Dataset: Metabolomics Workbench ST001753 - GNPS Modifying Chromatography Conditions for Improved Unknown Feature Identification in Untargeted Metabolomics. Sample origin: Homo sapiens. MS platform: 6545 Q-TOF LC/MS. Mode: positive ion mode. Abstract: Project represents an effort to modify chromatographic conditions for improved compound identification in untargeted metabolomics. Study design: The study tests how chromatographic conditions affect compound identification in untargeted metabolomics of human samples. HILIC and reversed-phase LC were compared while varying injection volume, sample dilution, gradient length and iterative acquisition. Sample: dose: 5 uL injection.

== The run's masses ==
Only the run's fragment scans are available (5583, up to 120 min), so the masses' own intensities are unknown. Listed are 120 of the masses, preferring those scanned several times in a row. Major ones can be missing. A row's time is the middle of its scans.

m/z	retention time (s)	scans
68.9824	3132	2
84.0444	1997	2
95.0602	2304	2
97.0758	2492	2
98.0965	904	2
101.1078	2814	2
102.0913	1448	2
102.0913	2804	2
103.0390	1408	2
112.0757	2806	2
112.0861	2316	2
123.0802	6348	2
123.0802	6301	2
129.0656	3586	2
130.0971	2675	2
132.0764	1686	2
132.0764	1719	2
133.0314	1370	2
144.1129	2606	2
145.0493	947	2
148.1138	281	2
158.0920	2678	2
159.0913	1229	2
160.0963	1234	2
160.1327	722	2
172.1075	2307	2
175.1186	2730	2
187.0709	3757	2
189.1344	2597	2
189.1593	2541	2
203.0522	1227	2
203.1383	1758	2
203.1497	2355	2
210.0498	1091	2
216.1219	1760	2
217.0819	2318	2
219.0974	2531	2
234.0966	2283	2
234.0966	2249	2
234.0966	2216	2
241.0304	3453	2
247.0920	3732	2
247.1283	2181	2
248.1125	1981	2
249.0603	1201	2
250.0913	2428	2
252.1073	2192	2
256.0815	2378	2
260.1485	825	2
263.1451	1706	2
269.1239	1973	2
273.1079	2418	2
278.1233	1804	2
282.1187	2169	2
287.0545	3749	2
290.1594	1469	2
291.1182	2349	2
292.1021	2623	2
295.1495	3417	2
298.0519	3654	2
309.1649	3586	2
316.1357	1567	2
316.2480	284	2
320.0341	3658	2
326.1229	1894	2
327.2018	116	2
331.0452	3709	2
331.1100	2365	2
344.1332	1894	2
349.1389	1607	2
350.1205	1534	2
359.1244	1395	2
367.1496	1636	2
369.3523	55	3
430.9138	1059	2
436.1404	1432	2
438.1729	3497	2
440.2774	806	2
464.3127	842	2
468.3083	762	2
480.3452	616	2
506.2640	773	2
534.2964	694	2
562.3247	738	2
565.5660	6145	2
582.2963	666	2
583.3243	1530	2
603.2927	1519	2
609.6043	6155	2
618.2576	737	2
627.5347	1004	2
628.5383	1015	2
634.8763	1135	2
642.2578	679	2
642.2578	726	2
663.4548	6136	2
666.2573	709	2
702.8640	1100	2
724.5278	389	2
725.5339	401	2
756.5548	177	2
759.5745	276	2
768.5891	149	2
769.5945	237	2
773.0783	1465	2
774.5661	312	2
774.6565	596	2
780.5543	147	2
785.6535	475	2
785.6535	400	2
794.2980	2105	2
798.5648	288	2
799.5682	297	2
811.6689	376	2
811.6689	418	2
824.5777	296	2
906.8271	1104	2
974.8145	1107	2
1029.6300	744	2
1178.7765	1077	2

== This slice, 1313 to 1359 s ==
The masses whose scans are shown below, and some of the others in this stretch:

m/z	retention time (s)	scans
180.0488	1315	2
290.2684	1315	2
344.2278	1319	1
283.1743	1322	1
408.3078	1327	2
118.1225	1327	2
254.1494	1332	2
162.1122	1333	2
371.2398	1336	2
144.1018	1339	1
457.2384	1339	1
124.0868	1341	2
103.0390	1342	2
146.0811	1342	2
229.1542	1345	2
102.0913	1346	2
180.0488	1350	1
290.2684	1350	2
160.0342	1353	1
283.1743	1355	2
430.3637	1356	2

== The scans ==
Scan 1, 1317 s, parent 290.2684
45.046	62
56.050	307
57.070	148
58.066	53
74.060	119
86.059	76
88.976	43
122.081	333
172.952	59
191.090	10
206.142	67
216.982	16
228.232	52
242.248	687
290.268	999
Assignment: Tentatively N,N-bis(2-hydroxyethyl)dodecan-1-amine oxide, CCCCCCCCCCCC[N+]([O-])(CCO)CCO or a related isomer (C16H35NO3, [M+H]+). Estimated probability 0.50. Class: Organonitrogen compounds.
Peak formulas, by exact mass: m/z 56.050 C3H6N+; m/z 57.070 C4H9+; m/z 74.060 C3H8NO+; m/z 86.059 C4H8NO+; m/z 122.081 C4H12NO3+; m/z 228.232 C14H30NO+ (C2H6O2 lost); m/z 242.248 C15H32NO+ (CH4O2 lost); m/z 290.268 precursor
Candidates for C16H35NO3 [M+H]+, with the chance of each: N,N-bis(2-hydroxyethyl)dodecan-1-amine oxide, CCCCCCCCCCCC[N+]([O-])(CCO)CCO 0.38; something else 0.62

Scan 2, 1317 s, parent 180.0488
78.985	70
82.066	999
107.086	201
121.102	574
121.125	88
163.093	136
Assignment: By mass alone: 82.066 C5H8N+.

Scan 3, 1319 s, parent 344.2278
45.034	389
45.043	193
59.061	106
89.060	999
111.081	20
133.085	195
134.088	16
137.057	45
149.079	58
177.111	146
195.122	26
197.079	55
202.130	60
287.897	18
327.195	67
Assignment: By mass alone: 89.060 C4H9O2+, 59.061 C2H7N2+, 45.034 C2H5O+. Commonly read as 89.060 (polyethylene glycol unit), though other structures fit. Tentative formulas, best first: C15H30N5O4+, score 0.16.

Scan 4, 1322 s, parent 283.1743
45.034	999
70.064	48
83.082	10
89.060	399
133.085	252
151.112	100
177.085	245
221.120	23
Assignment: [M+H]+ of C12H26O7; best candidate, uncertain: Hexaethylene glycol, OCCOCCOCCOCCOCCOCCO. Estimated probability 0.69.
Peak formulas, by exact mass: m/z 45.034 C2H5O+; m/z 89.060 C4H9O2+; m/z 133.085 C6H13O3+; m/z 151.112 C10H15O+
Candidates for C12H26O7 [M+H]+, with the chance of each: Hexaethylene glycol, OCCOCCOCCOCCOCCOCCO 0.69; something else 0.31

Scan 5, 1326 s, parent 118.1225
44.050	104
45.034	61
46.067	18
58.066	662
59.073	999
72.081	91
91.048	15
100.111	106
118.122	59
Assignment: [M+H]+ of C6H15NO, probably N,N-Diethylethanolamine, CCN(CC)CCO. Estimated probability 0.80. Class: Organonitrogen compounds.
Peak formulas, by exact mass: m/z 44.050 C2H6N+ (C4H10O lost); m/z 45.034 C2H5O+ (C4H11N lost); m/z 58.066 C3H8N+ (C3H8O lost); m/z 72.081 C4H10N+ (C2H6O lost); m/z 100.111 C6H14N+ (H2O lost); m/z 118.122 precursor
Candidates for C6H15NO [M+H]+, with the chance of each: N,N-Diethylethanolamine, CCN(CC)CCO 0.80; something else 0.20

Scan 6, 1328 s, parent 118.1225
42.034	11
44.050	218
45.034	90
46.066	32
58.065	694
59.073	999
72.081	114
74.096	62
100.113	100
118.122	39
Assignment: The ion is C6H16NO+. Estimated probability 1.00. Class: Organonitrogen compounds.
Peak formulas, by exact mass: m/z 44.050 C2H6N+ (C4H10O lost); m/z 45.034 C2H5O+ (C4H11N lost); m/z 58.065 C3H8N+ (C3H8O lost); m/z 72.081 C4H10N+ (C2H6O lost); m/z 74.096 C4H12N+ (C2H4O lost); m/z 100.113 C6H14N+ (H2O lost); m/z 118.122 precursor

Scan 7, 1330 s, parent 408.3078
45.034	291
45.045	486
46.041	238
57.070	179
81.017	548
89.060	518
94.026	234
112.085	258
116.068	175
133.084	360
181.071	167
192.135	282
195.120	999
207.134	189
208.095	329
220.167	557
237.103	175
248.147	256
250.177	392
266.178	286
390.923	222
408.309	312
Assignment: By mass alone: 89.060 C4H9O2+, 57.070 C4H9+, 45.034 C2H5O+. Commonly read as 89.060 (polyethylene glycol unit), though other structures fit.

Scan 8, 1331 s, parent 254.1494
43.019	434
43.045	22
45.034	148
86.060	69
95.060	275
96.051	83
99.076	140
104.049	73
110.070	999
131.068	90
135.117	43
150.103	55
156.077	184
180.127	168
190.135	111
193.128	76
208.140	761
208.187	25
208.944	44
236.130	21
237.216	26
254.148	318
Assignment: [M+H]+ of C12H19N3O3; probably 2-(hexanoylamino)-3-(1H-imidazol-5-yl)propanoic acid, CCCCCC(=O)NC(Cc1cnc[nH]1)C(=O)O or a near isomer. Estimated probability 0.75. Class: Carboxylic acids and derivatives.
Peak formulas, by exact mass: m/z 43.019 C2H3O+; m/z 45.034 C2H5O+; m/z 86.060 C4H8NO+; m/z 95.060 C5H7N2+; m/z 104.049 C7H6N+; m/z 110.070 C5H8N3+; m/z 135.117 C10H15+; m/z 150.103 C8H12N3+; m/z 156.077 C6H10N3O2+ (C6H10O lost); m/z 180.127 C10H16N2O+•; m/z 190.135 C11H16N3+ (CH2O2 + H2O lost); m/z 254.148 precursor

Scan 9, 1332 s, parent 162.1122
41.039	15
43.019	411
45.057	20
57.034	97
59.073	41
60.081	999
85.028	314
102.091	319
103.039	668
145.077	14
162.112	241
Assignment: The ion is C7H16NO3+. Estimated probability 1.00. Class: Organonitrogen compounds.
Peak formulas, by exact mass: m/z 43.019 C2H3O+; m/z 57.034 C3H5O+; m/z 60.081 C3H10N+; m/z 85.028 C4H5O2+; m/z 102.091 C5H12NO+ (C2H4O2 lost); m/z 103.039 C4H7O3+ (C3H9N lost); m/z 162.112 precursor

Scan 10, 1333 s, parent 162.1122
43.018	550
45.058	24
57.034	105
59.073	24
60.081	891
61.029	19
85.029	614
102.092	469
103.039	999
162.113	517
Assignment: The ion is C7H16NO3+. Estimated probability 1.00. Class: Organonitrogen compounds.
Peak formulas, by exact mass: m/z 43.018 C2H3O+; m/z 57.034 C3H5O+; m/z 60.081 C3H10N+; m/z 85.029 C4H5O2+; m/z 102.092 C5H12NO+ (C2H4O2 lost); m/z 103.039 C4H7O3+ (C3H9N lost); m/z 162.113 precursor

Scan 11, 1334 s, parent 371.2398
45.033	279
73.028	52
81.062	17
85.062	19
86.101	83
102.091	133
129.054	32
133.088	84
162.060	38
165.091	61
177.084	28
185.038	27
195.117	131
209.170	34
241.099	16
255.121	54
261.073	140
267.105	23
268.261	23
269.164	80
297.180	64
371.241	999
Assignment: By mass alone: 73.028 C3H5O2+, 45.033 C2H5O+.

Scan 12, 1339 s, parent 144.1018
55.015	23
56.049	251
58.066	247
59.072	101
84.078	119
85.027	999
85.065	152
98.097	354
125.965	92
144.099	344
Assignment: The ion is C7H14NO2+. Estimated probability 1.00.
Peak formulas, by exact mass: m/z 56.049 C3H6N+ (C4H8O2 lost); m/z 58.066 C3H8N+ (C4H6O2 lost); m/z 85.027 C4H5O2+ (C3H9N lost); m/z 85.065 C5H9O+ (C2H5NO lost); m/z 98.097 C6H12N+ (CH2O2 lost)

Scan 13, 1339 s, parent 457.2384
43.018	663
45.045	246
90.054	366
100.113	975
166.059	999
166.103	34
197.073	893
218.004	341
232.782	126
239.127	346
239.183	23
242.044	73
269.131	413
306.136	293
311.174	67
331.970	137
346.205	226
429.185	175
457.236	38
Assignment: By mass alone: 90.054 C3H8NO2+, 43.018 C2H3O+.

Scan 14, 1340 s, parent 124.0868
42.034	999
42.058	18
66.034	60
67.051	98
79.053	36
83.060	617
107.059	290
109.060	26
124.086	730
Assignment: The ion is C6H10N3+. Estimated probability 1.00.
Peak formulas, by exact mass: m/z 42.034 C2H4N+ (C4H6N2 lost); m/z 66.034 C4H4N+ (C2H6N2 lost); m/z 83.060 C4H7N2+ (C2H3N lost); m/z 124.086 precursor

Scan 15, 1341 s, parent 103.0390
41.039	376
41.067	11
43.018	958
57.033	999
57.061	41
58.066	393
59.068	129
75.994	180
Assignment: [M+H]+ of C4H6O3; best candidate, uncertain: Acetoacetic acid, CC(=O)CC(=O)O. Estimated probability 0.59.
Peak formulas, by exact mass: m/z 41.039 C3H5+ (CH2O3 lost); m/z 43.018 C2H3O+ (C2H4O2 lost); m/z 57.033 C3H5O+ (CH2O2 lost)
Candidates for C4H6O3 [M+H]+, with the chance of each: Acetoacetic acid, CC(=O)CC(=O)O 0.59; something else 0.41

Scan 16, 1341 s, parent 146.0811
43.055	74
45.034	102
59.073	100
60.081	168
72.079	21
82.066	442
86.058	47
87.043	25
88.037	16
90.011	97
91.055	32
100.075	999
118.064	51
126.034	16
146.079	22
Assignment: Ion C6H12NO3+, likely [M+H]+ of C6H11NO3; structure open. Estimated probability 0.96. Class: Carboxylic acids and derivatives.
Peak formulas, by exact mass: m/z 43.055 C3H7+; m/z 60.081 C3H10N+ (C3H2O3 lost); m/z 82.066 C5H8N+ (CH2O2 + H2O lost); m/z 100.075 C5H10NO+ (CH2O2 lost)

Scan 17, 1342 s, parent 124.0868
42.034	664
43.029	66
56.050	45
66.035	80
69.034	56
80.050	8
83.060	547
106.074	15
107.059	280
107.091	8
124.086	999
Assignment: The ion is C6H10N3+. Estimated probability 1.00.
Peak formulas, by exact mass: m/z 42.034 C2H4N+ (C4H6N2 lost); m/z 56.050 C3H6N+ (C3H4N2 lost); m/z 66.035 C4H4N+ (C2H6N2 lost); m/z 83.060 C4H7N2+ (C2H3N lost); m/z 107.059 C6H7N2+ (NH3 lost); m/z 124.086 precursor

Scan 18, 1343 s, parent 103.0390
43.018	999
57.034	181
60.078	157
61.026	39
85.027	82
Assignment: The ion is C4H7O3+. Estimated probability 1.00.
Peak formulas, by exact mass: m/z 43.018 C2H3O+ (C2H4O2 lost); m/z 57.034 C3H5O+ (CH2O2 lost)

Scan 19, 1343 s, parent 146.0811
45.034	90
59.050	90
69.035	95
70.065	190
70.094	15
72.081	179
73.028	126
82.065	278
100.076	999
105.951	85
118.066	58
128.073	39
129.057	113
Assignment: Ion C6H12NO3+, likely [M+H]+ of C6H11NO3; structure open. Estimated probability 0.94. Class: Carboxylic acids and derivatives.
Peak formulas, by exact mass: m/z 45.034 C2H5O+; m/z 59.050 C3H7O+ (C3H5NO2 lost); m/z 70.065 C4H8N+ (C2H4O3 lost); m/z 72.081 C4H10N+ (C2H2O3 lost); m/z 73.028 C3H5O2+ (C3H7NO lost); m/z 82.065 C5H8N+ (CH2O2 + H2O lost); m/z 100.076 C5H10NO+ (CH2O2 lost)
Candidates for C6H11NO3 [M+H]+, with the chance of each: CN1CC(O)CC1C(=O)O 0.23; O=C(O)C1CCC(O)CN1 0.09; something else 0.68

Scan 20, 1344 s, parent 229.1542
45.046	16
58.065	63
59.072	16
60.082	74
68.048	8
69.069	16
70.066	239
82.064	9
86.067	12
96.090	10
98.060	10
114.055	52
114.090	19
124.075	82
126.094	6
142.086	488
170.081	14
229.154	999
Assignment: [M]+ of C11H21N2O3; best candidate, uncertain: Tmap, CC(C(=O)N1CCCC1C(=O)[O-])[N+](C)(C)C. Estimated probability 0.70. Class: Carboxylic acids and derivatives.
Peak formulas, by exact mass: m/z 58.065 C3H8N+; m/z 60.082 C3H10N+; m/z 70.066 C4H8N+; m/z 114.055 C5H8NO2+; m/z 124.075 C7H10NO+; m/z 142.086 C7H12NO2+ (C4H9NO lost); m/z 229.154 precursor
Candidates for C11H20N2O3 [M]+, with the chance of each: Tmap, CC(C(=O)N1CCCC1C(=O)[O-])[N+](C)(C)C 0.70; something else 0.30

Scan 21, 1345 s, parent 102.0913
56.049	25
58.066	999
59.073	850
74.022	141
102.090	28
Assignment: The ion is C5H12NO+. Estimated probability 0.97. Class: Organonitrogen compounds.
Peak formulas, by exact mass: m/z 58.066 C3H8N+ (C2H4O lost)

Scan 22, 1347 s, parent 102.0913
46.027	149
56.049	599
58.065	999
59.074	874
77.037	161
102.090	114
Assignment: Tentatively Glycine betaine aldehyde, C[N+](C)(C)CC=O or a related isomer (C5H12NO, [M]+). Estimated probability 0.65.
Peak formulas, by exact mass: m/z 56.049 C3H6N+ (C2H6O lost); m/z 58.065 C3H8N+ (C2H4O lost); m/z 102.090 precursor
Candidates for C5H12NO [M]+, with the chance of each: Glycine betaine aldehyde, C[N+](C)(C)CC=O 0.34; C=CO[N+](C)(C)C (in silico) 0.03; something else 0.63

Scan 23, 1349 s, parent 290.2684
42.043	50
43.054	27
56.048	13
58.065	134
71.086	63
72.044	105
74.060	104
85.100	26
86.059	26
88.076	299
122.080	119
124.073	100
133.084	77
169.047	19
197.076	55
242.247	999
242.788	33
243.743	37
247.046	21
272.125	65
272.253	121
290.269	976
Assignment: Tentatively N,N-bis(2-hydroxyethyl)dodecan-1-amine oxide, CCCCCCCCCCCC[N+]([O-])(CCO)CCO or a related isomer (C16H35NO3, [M+H]+). Estimated probability 0.65. Class: Organonitrogen compounds.
Peak formulas, by exact mass: m/z 58.065 C3H8N+; m/z 71.086 C5H11+; m/z 72.044 C3H6NO+; m/z 74.060 C3H8NO+; m/z 88.076 C4H10NO+; m/z 242.247 C15H32NO+ (CH4O2 lost); m/z 290.269 precursor

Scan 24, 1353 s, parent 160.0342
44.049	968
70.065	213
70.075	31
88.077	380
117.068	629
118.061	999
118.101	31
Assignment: No annotation.

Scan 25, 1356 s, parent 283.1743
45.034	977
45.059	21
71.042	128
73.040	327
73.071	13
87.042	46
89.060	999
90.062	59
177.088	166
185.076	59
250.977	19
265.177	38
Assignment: [M+H]+ of C12H26O7, probably Hexaethylene glycol, OCCOCCOCCOCCOCCOCCO. Estimated probability 0.80. Class: Organooxygen compounds. A better scan would help confirm this.
Peak formulas, by exact mass: m/z 45.034 C2H5O+; m/z 89.060 C4H9O2+ from *CCOCCO
Candidates for C12H26O7 [M+H]+, with the chance of each: Hexaethylene glycol, OCCOCCOCCOCCOCCOCCO 0.80; something else 0.20

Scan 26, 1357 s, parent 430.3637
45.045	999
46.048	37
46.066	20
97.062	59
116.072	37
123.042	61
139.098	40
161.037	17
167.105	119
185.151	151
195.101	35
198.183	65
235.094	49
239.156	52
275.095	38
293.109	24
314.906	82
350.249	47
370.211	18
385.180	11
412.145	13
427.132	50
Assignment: Tentative formulas, best first: C23H48N3O4+, score 0.10.

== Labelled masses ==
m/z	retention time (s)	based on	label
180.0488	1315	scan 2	unlabelled
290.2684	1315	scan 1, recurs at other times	tentatively N,N-bis(2-hydroxyethyl)dodecan-1-amine oxide or an isomer, C16H35NO3 [M+H]+, usually a lab contaminant (perhaps background, or a peak's tail)
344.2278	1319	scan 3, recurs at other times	unlabelled (perhaps background, or a peak's tail)
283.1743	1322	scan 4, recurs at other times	tentatively Hexaethylene glycol, C12H26O7 [M+H]+, usually a lab contaminant (perhaps background, or a peak's tail)
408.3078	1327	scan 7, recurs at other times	unlabelled (perhaps background, or a peak's tail)
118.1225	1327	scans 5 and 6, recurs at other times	likely N,N-Diethylethanolamine, C6H15NO [M+H]+, usually a lab contaminant (perhaps background, or a peak's tail)
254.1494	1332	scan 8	likely 2-(hexanoylamino)-3-(1H-imidazol-5-yl)propanoic acid or an isomer, C12H19N3O3 [M+H]+
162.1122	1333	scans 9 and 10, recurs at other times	C7H16NO3+ (perhaps background, or a peak's tail)
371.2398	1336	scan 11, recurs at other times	unlabelled (perhaps background, or a peak's tail)
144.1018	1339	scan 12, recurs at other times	C7H14NO2+ (perhaps background, or a peak's tail)
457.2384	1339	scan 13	unlabelled
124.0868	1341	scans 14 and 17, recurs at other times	C6H10N3+ (perhaps background, or a peak's tail)
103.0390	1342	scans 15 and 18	tentatively Acetoacetic acid, C4H6O3 [M+H]+
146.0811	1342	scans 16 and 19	probably C6H11NO3 [M+H]+
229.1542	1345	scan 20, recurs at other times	tentatively Tmap, C11H21N2O3 [M]+ (perhaps background, or a peak's tail)
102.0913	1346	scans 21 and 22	tentatively Glycine betaine aldehyde or an isomer, C5H12NO [M]+
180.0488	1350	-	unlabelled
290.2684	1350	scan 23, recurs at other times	tentatively N,N-bis(2-hydroxyethyl)dodecan-1-amine oxide or an isomer, C16H35NO3 [M+H]+, usually a lab contaminant (perhaps background, or a peak's tail)
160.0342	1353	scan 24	unlabelled
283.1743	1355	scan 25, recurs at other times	likely Hexaethylene glycol, C12H26O7 [M+H]+, usually a lab contaminant (perhaps background, or a peak's tail)
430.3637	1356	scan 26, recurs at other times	unlabelled (perhaps background, or a peak's tail)